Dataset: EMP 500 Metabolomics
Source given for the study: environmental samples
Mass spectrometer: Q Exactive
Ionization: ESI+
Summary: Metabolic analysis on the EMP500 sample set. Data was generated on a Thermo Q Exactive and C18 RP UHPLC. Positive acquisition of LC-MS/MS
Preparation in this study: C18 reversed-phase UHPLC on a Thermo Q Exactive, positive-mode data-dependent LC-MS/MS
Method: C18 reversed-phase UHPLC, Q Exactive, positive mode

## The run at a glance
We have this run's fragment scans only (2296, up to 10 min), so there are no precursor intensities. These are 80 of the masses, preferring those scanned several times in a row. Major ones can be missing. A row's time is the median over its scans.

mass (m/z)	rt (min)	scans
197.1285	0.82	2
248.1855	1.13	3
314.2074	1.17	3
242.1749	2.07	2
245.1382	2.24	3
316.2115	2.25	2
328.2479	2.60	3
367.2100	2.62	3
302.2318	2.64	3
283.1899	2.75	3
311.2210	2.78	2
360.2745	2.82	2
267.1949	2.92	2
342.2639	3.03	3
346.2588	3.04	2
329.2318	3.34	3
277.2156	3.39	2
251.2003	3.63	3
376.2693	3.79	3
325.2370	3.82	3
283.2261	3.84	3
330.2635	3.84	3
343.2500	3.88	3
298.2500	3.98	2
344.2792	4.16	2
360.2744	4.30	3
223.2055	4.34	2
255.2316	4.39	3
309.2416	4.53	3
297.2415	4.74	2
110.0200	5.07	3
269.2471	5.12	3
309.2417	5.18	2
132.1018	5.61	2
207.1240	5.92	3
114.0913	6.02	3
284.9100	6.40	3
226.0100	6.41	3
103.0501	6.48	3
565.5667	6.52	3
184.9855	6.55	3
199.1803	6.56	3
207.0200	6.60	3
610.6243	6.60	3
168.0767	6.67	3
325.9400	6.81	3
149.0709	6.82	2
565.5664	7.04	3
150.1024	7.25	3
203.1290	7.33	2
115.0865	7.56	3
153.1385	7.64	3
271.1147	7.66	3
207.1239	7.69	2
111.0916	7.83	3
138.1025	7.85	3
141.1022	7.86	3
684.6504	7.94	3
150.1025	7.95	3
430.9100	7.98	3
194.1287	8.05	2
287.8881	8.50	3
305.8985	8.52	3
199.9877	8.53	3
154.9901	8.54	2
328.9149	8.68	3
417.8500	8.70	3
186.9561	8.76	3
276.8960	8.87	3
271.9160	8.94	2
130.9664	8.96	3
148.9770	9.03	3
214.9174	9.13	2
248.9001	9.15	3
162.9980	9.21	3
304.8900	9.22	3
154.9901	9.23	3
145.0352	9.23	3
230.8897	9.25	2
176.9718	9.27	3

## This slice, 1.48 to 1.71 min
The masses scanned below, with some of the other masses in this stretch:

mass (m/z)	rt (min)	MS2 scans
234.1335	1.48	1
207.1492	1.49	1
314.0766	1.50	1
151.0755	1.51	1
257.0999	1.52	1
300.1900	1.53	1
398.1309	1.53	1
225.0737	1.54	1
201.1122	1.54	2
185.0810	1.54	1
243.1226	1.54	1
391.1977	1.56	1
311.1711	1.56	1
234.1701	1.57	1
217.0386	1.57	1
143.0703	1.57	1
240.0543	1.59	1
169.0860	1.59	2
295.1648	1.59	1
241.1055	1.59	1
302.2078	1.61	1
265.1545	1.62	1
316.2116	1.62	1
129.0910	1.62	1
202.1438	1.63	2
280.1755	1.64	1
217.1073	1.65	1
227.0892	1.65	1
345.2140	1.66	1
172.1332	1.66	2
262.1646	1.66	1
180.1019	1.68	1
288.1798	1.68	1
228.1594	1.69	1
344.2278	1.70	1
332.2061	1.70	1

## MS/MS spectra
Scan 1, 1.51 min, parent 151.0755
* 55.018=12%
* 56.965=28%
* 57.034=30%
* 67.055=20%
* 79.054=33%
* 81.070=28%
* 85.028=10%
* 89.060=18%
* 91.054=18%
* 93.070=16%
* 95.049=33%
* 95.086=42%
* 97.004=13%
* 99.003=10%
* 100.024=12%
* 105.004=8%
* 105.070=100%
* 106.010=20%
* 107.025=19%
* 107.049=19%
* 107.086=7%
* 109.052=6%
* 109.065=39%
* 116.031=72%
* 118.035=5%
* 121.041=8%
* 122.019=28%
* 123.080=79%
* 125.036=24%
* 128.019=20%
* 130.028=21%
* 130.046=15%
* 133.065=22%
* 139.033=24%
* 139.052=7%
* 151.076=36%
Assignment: Composition C9H11O2+; not identified further.
Annotated peaks: 151.076 C9H11O2+ precursor | 133.065 C9H9O+ (loss of H2O) | 123.080 C8H11O+ (loss of CO) | 109.065 C7H9O+ (loss of C2H2O) | 107.086 C8H11+ (loss of CO2) | 107.049 C7H7O+ (loss of C2H4O) | 105.070 C8H9+ (loss of CH2O2) | 95.086 C7H11+ (loss of C2O2) | 95.049 C6H7O+ (loss of C3H4O) | 93.070 C7H9+ (loss of C2H2O2) | 91.054 C7H7+ (loss of C2H4O2) | 85.028 C4H5O2+ (loss of C5H6) | 81.070 C6H9+ (loss of C3H2O2) | 79.054 C6H7+ (loss of C3H4O2) | 67.055 C5H7+ (loss of C4H4O2) | 57.034 C3H5O+ (loss of C6H6O) | 55.018 C3H3O+ (loss of C6H8O)
Candidates for C9H10O2 [M+H]+, with the chance of each: 2-Ethyl-4-(2-furanyl)-2-propenal, CCC(C=O)=Cc1ccco1, p=0.10 | 3a-methyl-3,6a-dihydro-2H-pentalene-1,4-dione, CC12CCC(=O)C1C=CC2=O, p=0.04 | something else, p=0.86

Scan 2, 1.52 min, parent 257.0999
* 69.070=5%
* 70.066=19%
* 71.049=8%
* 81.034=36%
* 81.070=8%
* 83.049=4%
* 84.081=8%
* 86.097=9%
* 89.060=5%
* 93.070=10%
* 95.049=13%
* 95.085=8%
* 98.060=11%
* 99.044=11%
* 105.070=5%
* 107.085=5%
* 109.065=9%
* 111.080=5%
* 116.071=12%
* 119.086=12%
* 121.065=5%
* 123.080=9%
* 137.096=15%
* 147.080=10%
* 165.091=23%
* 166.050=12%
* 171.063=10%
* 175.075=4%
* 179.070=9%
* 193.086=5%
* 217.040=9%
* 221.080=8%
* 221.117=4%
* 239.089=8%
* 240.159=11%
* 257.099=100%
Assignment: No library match. No formula scored well. Losses from the precursor: H2O to 239.089, 2 H2O to 221.080. By mass alone: 119.086 C9H11+, 116.071 C5H10NO2+, 111.080 C7H11O+, 107.085 C8H11+, 105.070 C8H9+, 95.085 C7H11+, 95.049 C6H7O+, 93.070 C7H9+, 89.060 C4H9O2+, 86.097 C5H12N+, 84.081 C5H10N+, 83.049 C5H7O+, 81.070 C6H9+, 81.034 C5H5O+, 71.049 C4H7O+, 70.066 C4H8N+, 69.070 C5H9+.

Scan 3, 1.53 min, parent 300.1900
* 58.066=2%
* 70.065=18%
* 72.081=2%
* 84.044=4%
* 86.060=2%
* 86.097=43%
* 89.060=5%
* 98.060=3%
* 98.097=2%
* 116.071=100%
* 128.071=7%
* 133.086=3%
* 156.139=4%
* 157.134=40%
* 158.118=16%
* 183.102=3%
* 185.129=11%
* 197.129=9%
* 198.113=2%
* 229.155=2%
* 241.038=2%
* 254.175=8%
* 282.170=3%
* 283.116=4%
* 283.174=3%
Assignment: C14H26N3O4+; most likely C14H25N3O4 as [M+H]+. No structure assigned. Likely class: Carboxylic acids and derivatives.
Annotated peaks: 197.129 C10H17N2O2+ | 185.129 C9H17N2O2+ | 158.118 C8H16NO2+ | 157.134 C8H17N2O+ | 128.071 C6H10NO2+ | 116.071 C5H10NO2+ | 86.097 C5H12N+ | 70.065 C4H8N+
Candidates for C14H25N3O4 [M+H]+, with the chance of each: Ala-Ile-Pro, CCC(C)C(NC(=O)C(C)N)C(=O)N1CCCC1C(=O)O, p=0.11 | Ala-Leu-Pro, CC(C)CC(NC(=O)C(C)N)C(=O)N1CCCC1C(=O)O, p=0.09 | something else, p=0.80

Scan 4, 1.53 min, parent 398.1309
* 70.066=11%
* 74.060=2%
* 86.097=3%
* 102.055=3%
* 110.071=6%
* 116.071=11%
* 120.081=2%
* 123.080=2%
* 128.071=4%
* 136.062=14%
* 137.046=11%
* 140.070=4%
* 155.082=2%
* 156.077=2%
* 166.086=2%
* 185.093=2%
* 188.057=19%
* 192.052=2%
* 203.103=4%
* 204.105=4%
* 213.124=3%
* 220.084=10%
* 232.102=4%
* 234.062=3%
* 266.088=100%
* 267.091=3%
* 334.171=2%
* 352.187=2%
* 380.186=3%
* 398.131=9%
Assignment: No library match. Ranked ion formulas (unconfirmed): C15H20N5O8+ 0.32. Losses from the precursor: C5H8O4 to 266.088. By mass alone: 136.062 C5H6N5+, 116.071 C5H10NO2+, 70.066 C4H8N+.

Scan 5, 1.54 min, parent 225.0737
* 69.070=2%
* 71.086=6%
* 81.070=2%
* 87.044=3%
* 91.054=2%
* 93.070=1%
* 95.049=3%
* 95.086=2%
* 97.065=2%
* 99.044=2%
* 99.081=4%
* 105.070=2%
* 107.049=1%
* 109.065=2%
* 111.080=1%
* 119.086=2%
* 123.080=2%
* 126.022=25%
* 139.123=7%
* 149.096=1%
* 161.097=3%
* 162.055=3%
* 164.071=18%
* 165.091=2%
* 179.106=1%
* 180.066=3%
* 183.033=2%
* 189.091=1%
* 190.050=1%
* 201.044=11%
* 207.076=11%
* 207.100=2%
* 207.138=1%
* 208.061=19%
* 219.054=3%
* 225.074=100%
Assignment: Best ion formula, uncertain: C9H14NaO5+. A better scan would help confirm this.

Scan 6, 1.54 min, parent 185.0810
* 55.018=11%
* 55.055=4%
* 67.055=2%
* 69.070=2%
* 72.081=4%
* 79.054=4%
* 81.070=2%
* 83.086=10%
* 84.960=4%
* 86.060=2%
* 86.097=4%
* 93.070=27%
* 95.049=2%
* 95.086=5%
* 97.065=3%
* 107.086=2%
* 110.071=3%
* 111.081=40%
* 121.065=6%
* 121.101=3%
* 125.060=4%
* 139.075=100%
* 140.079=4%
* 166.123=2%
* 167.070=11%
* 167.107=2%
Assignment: C9H13O4+; most likely C9H12O4 as [M+H]+. No structure assigned.
Annotated peaks: 167.070 C9H11O3+ (loss of H2O) | 139.075 C8H11O2+ (loss of CH2O2) | 125.060 C7H9O2+ (loss of C2H4O2) | 121.065 C8H9O+ (loss of CH2O2 + H2O) | 111.081 C7H11O+ (loss of C2H2O3) | 95.086 C7H11+ (loss of C2H2O4) | 93.070 C7H9+ (loss of C2H4O4) | 83.086 C6H11+ | 55.055 C4H7+ | 55.018 C3H3O+

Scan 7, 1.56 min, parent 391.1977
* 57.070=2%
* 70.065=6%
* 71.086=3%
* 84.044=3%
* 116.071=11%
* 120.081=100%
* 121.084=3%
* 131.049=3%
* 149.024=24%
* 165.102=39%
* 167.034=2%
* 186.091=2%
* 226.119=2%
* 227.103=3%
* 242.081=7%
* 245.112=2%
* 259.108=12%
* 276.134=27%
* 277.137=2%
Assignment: Tentatively Phe-Gln-Pro, NC(=O)CCC(NC(=O)C(N)Cc1ccccc1)C(=O)N1CCCC1C(=O)O or a related isomer (C19H26N4O5, [M+H]+). Likely class: Carboxylic acids and derivatives.
Annotated peaks: 276.134 C14H18N3O3+ | 259.108 C14H15N2O3+ | 242.081 C14H12NO3+ | 165.102 C9H13N2O+ | 149.024 C8H5O3+ | 120.081 C8H10N+ | 116.071 C5H10NO2+ | 70.065 C4H8N+

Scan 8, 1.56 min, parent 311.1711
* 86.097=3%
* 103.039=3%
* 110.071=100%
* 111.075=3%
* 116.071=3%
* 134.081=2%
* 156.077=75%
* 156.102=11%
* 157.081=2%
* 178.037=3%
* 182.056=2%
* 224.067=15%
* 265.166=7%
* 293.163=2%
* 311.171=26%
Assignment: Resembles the [M+H]+ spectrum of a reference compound (CCCCC(=O)NC(Cc1c[nH]cn1)C(=O)O, m/z 240.1343); the precursor differs by +C3H5NO. Likely C14H22N4O4, observed as [M+H]+. Treat the relationship as a lead only.
Annotated peaks: 311.171 C14H23N4O4+ precursor | 265.166 C13H21N4O2+ (loss of CH2O2) | 156.102 C8H14NO2+ | 156.077 C6H10N3O2+ | 110.071 C5H8N3+ | 86.097 C5H12N+

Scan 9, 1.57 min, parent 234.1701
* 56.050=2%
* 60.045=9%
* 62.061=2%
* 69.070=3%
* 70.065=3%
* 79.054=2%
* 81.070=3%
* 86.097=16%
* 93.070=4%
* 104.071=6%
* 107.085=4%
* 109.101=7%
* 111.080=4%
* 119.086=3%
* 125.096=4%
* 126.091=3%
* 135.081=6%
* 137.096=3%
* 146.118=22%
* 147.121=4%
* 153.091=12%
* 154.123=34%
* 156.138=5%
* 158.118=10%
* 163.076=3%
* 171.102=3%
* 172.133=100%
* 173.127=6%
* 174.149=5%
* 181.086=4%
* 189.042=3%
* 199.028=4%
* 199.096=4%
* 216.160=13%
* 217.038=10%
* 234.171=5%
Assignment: Composition C11H24NO4+; not identified further.
Annotated peaks: 234.171 C11H24NO4+ precursor | 216.160 C11H22NO3+ (loss of H2O) | 174.149 C9H20NO2+ (loss of C2H4O2) | 172.133 C9H18NO2+ (loss of C2H6O2) | 158.118 C8H16NO2+ (loss of C3H8O2) | 156.138 C9H18NO+ (loss of C2H6O3) | 154.123 C9H16NO+ | 153.091 C9H13O2+ | 146.118 C7H16NO2+ (loss of C4H8O2) | 135.081 C9H11O+ | 109.101 C8H13+ | 104.071 C4H10NO2+ | 93.070 C7H9+ | 86.097 C5H12N+ | 60.045 C2H6NO+

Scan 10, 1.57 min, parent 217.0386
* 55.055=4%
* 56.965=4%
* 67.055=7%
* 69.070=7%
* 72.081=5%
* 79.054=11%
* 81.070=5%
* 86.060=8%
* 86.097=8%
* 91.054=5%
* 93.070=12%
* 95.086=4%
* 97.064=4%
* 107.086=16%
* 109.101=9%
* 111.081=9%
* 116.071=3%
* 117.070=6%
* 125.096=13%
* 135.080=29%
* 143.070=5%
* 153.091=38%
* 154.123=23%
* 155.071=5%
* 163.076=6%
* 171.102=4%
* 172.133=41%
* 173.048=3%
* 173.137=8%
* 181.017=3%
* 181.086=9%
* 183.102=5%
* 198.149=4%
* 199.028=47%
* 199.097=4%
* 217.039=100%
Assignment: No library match. No formula scored well. Losses from the precursor: H2O to 199.028. By mass alone: 143.070 C7H11O3+, 116.071 C5H10NO2+, 86.060 C4H8NO+, 81.070 C6H9+, 79.054 C6H7+, 69.070 C5H9+, 67.055 C5H7+, 55.055 C4H7+.

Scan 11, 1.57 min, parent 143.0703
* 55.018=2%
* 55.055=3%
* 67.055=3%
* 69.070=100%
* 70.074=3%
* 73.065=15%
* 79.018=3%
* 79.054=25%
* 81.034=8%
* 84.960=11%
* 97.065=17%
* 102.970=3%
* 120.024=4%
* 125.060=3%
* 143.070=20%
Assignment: Composition C7H11O3+; not identified further.
Annotated peaks: 143.070 C7H11O3+ precursor | 97.065 C6H9O+ (loss of CH2O2) | 81.034 C5H5O+ (loss of C2H6O2) | 79.054 C6H7+ (loss of CH2O2 + H2O) | 73.065 C4H9O+ (loss of C3H2O2) | 69.070 C5H9+ (loss of C2H2O3)

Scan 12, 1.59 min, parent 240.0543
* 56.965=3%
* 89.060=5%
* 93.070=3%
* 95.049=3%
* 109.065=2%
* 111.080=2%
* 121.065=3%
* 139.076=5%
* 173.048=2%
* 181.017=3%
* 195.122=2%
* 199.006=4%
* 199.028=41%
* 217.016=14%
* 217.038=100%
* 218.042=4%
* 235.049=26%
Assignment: Reads as metal adduct ion.

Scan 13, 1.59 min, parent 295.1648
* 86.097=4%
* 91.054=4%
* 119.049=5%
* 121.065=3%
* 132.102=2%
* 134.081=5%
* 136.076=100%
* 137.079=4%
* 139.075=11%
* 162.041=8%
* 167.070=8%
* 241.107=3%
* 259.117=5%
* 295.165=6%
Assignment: C15H22N2O4, [M+H]+: H-Tyr-Leu-OH or an isomer (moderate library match). CC(C)CC(NC(=O)C(N)Cc1ccc(O)cc1)C(=O)O The spectrum does not separate it from H-Tyr-Ile-OH (CCC(C)C(NC(=O)C(N)Cc1ccc(O)cc1)C(=O)O).
Annotated peaks: 295.165 C15H23N2O4+ precursor | 136.076 C8H10NO+ | 132.102 C6H14NO2+ | 121.065 C8H9O+ | 119.049 C8H7O+ | 91.054 C7H7+ | 86.097 C5H12N+

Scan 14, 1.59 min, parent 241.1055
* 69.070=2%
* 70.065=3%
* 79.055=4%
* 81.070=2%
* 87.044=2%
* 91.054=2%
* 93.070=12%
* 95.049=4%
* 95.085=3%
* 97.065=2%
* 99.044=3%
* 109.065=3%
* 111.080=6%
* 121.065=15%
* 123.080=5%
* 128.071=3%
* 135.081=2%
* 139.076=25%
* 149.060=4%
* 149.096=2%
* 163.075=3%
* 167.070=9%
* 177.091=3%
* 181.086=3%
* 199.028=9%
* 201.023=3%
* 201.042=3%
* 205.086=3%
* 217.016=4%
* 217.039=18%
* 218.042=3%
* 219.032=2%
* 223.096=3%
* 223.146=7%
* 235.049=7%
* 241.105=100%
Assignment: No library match. No formula scored well. Losses from the precursor: H2O to 223.096, CH2O2 + H2O to 177.091. By mass alone: 149.096 C10H13O+, 135.081 C9H11O+, 123.080 C8H11O+, 121.065 C8H9O+, 111.080 C7H11O+, 109.065 C7H9O+, 99.044 C5H7O2+, 97.065 C6H9O+, 95.085 C7H11+, 95.049 C6H7O+, 93.070 C7H9+, 91.054 C7H7+, 87.044 C4H7O2+, 81.070 C6H9+, 79.055 C6H7+, 70.065 C4H8N+, 69.070 C5H9+.

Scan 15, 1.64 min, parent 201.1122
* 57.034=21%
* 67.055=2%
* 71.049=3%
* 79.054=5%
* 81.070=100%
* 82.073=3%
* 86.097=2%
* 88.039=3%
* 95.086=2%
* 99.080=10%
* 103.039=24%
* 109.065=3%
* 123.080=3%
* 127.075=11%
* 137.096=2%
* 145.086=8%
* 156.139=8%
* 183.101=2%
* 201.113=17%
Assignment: Composition C10H17O4+; not identified further.
Annotated peaks: 201.113 C10H17O4+ precursor | 145.086 C7H13O3+ (loss of C3H4O) | 127.075 C7H11O2+ (loss of C3H6O2) | 103.039 C4H7O3+ (loss of C6H10O) | 99.080 C6H11O+ | 81.070 C6H9+ | 79.054 C6H7+ | 57.034 C3H5O+

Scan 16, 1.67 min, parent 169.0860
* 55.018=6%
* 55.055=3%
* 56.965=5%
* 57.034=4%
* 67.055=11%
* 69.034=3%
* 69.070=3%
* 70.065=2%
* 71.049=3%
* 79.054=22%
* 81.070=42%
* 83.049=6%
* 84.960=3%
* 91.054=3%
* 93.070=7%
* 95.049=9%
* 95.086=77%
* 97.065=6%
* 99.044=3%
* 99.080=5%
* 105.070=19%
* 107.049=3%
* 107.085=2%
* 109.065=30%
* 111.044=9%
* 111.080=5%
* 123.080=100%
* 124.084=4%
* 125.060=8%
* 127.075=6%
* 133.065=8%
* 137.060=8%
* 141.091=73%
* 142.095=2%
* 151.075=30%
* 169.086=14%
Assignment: Composition C9H13O3+; not identified further.
Annotated peaks: 169.086 C9H13O3+ precursor | 151.075 C9H11O2+ (loss of H2O) | 141.091 C8H13O2+ (loss of CO) | 137.060 C8H9O2+ (loss of CH4O) | 133.065 C9H9O+ (loss of 2 H2O) | 127.075 C7H11O2+ (loss of C2H2O) | 125.060 C7H9O2+ (loss of C2H4O) | 123.080 C8H11O+ (loss of CH2O2) | 111.080 C7H11O+ (loss of C2H2O2) | 111.044 C6H7O2+ (loss of C3H6O) | 109.065 C7H9O+ (loss of C2H4O2) | 105.070 C8H9+ (loss of CH2O2 + H2O) | 99.080 C6H11O+ (loss of C3H2O2) | 97.065 C6H9O+ (loss of C3H4O2) | 95.086 C7H11+ (loss of C2H2O3) | 95.049 C6H7O+ (loss of C3H6O2) | 93.070 C7H9+ (loss of C2H4O3) | 83.049 C5H7O+ (loss of C4H6O2) | 81.070 C6H9+ (loss of C3H4O3) | 79.054 C6H7+ (loss of C3H6O3) | 67.055 C5H7+ | 55.018 C3H3O+

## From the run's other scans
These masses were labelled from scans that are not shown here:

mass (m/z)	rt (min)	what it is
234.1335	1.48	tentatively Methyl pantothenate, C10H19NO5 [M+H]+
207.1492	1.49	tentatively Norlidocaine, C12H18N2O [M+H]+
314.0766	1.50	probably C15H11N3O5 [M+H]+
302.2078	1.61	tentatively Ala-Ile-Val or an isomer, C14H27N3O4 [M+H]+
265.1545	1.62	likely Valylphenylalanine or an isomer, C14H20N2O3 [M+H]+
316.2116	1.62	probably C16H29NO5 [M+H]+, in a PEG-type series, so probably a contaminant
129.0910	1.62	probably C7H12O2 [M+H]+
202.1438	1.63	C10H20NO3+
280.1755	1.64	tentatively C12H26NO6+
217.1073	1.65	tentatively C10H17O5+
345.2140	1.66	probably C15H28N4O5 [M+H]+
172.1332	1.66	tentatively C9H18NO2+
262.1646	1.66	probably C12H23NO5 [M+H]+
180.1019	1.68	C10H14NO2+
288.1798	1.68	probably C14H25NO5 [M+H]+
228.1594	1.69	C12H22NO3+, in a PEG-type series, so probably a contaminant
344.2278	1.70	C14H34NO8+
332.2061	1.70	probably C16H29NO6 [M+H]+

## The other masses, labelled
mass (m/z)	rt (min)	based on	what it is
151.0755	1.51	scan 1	C9H11O2+
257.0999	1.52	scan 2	not assigned
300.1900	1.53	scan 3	probably C14H25N3O4 [M+H]+
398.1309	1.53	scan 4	not assigned
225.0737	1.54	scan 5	tentatively C9H14NaO5+
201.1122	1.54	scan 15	C10H17O4+
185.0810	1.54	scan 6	probably C9H12O4 [M+H]+
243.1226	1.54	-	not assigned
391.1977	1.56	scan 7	tentatively Phe-Gln-Pro or an isomer, C19H26N4O5 [M+H]+
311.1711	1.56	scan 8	probably C14H22N4O4 [M+H]+
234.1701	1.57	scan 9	C11H24NO4+
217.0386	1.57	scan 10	not assigned
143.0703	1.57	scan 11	C7H11O3+
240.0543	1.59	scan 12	probably a metal adduct ion
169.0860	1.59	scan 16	C9H13O3+
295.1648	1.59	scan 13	tentatively H-Tyr-Leu-OH or an isomer, C15H22N2O4 [M+H]+
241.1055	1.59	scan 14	not assigned
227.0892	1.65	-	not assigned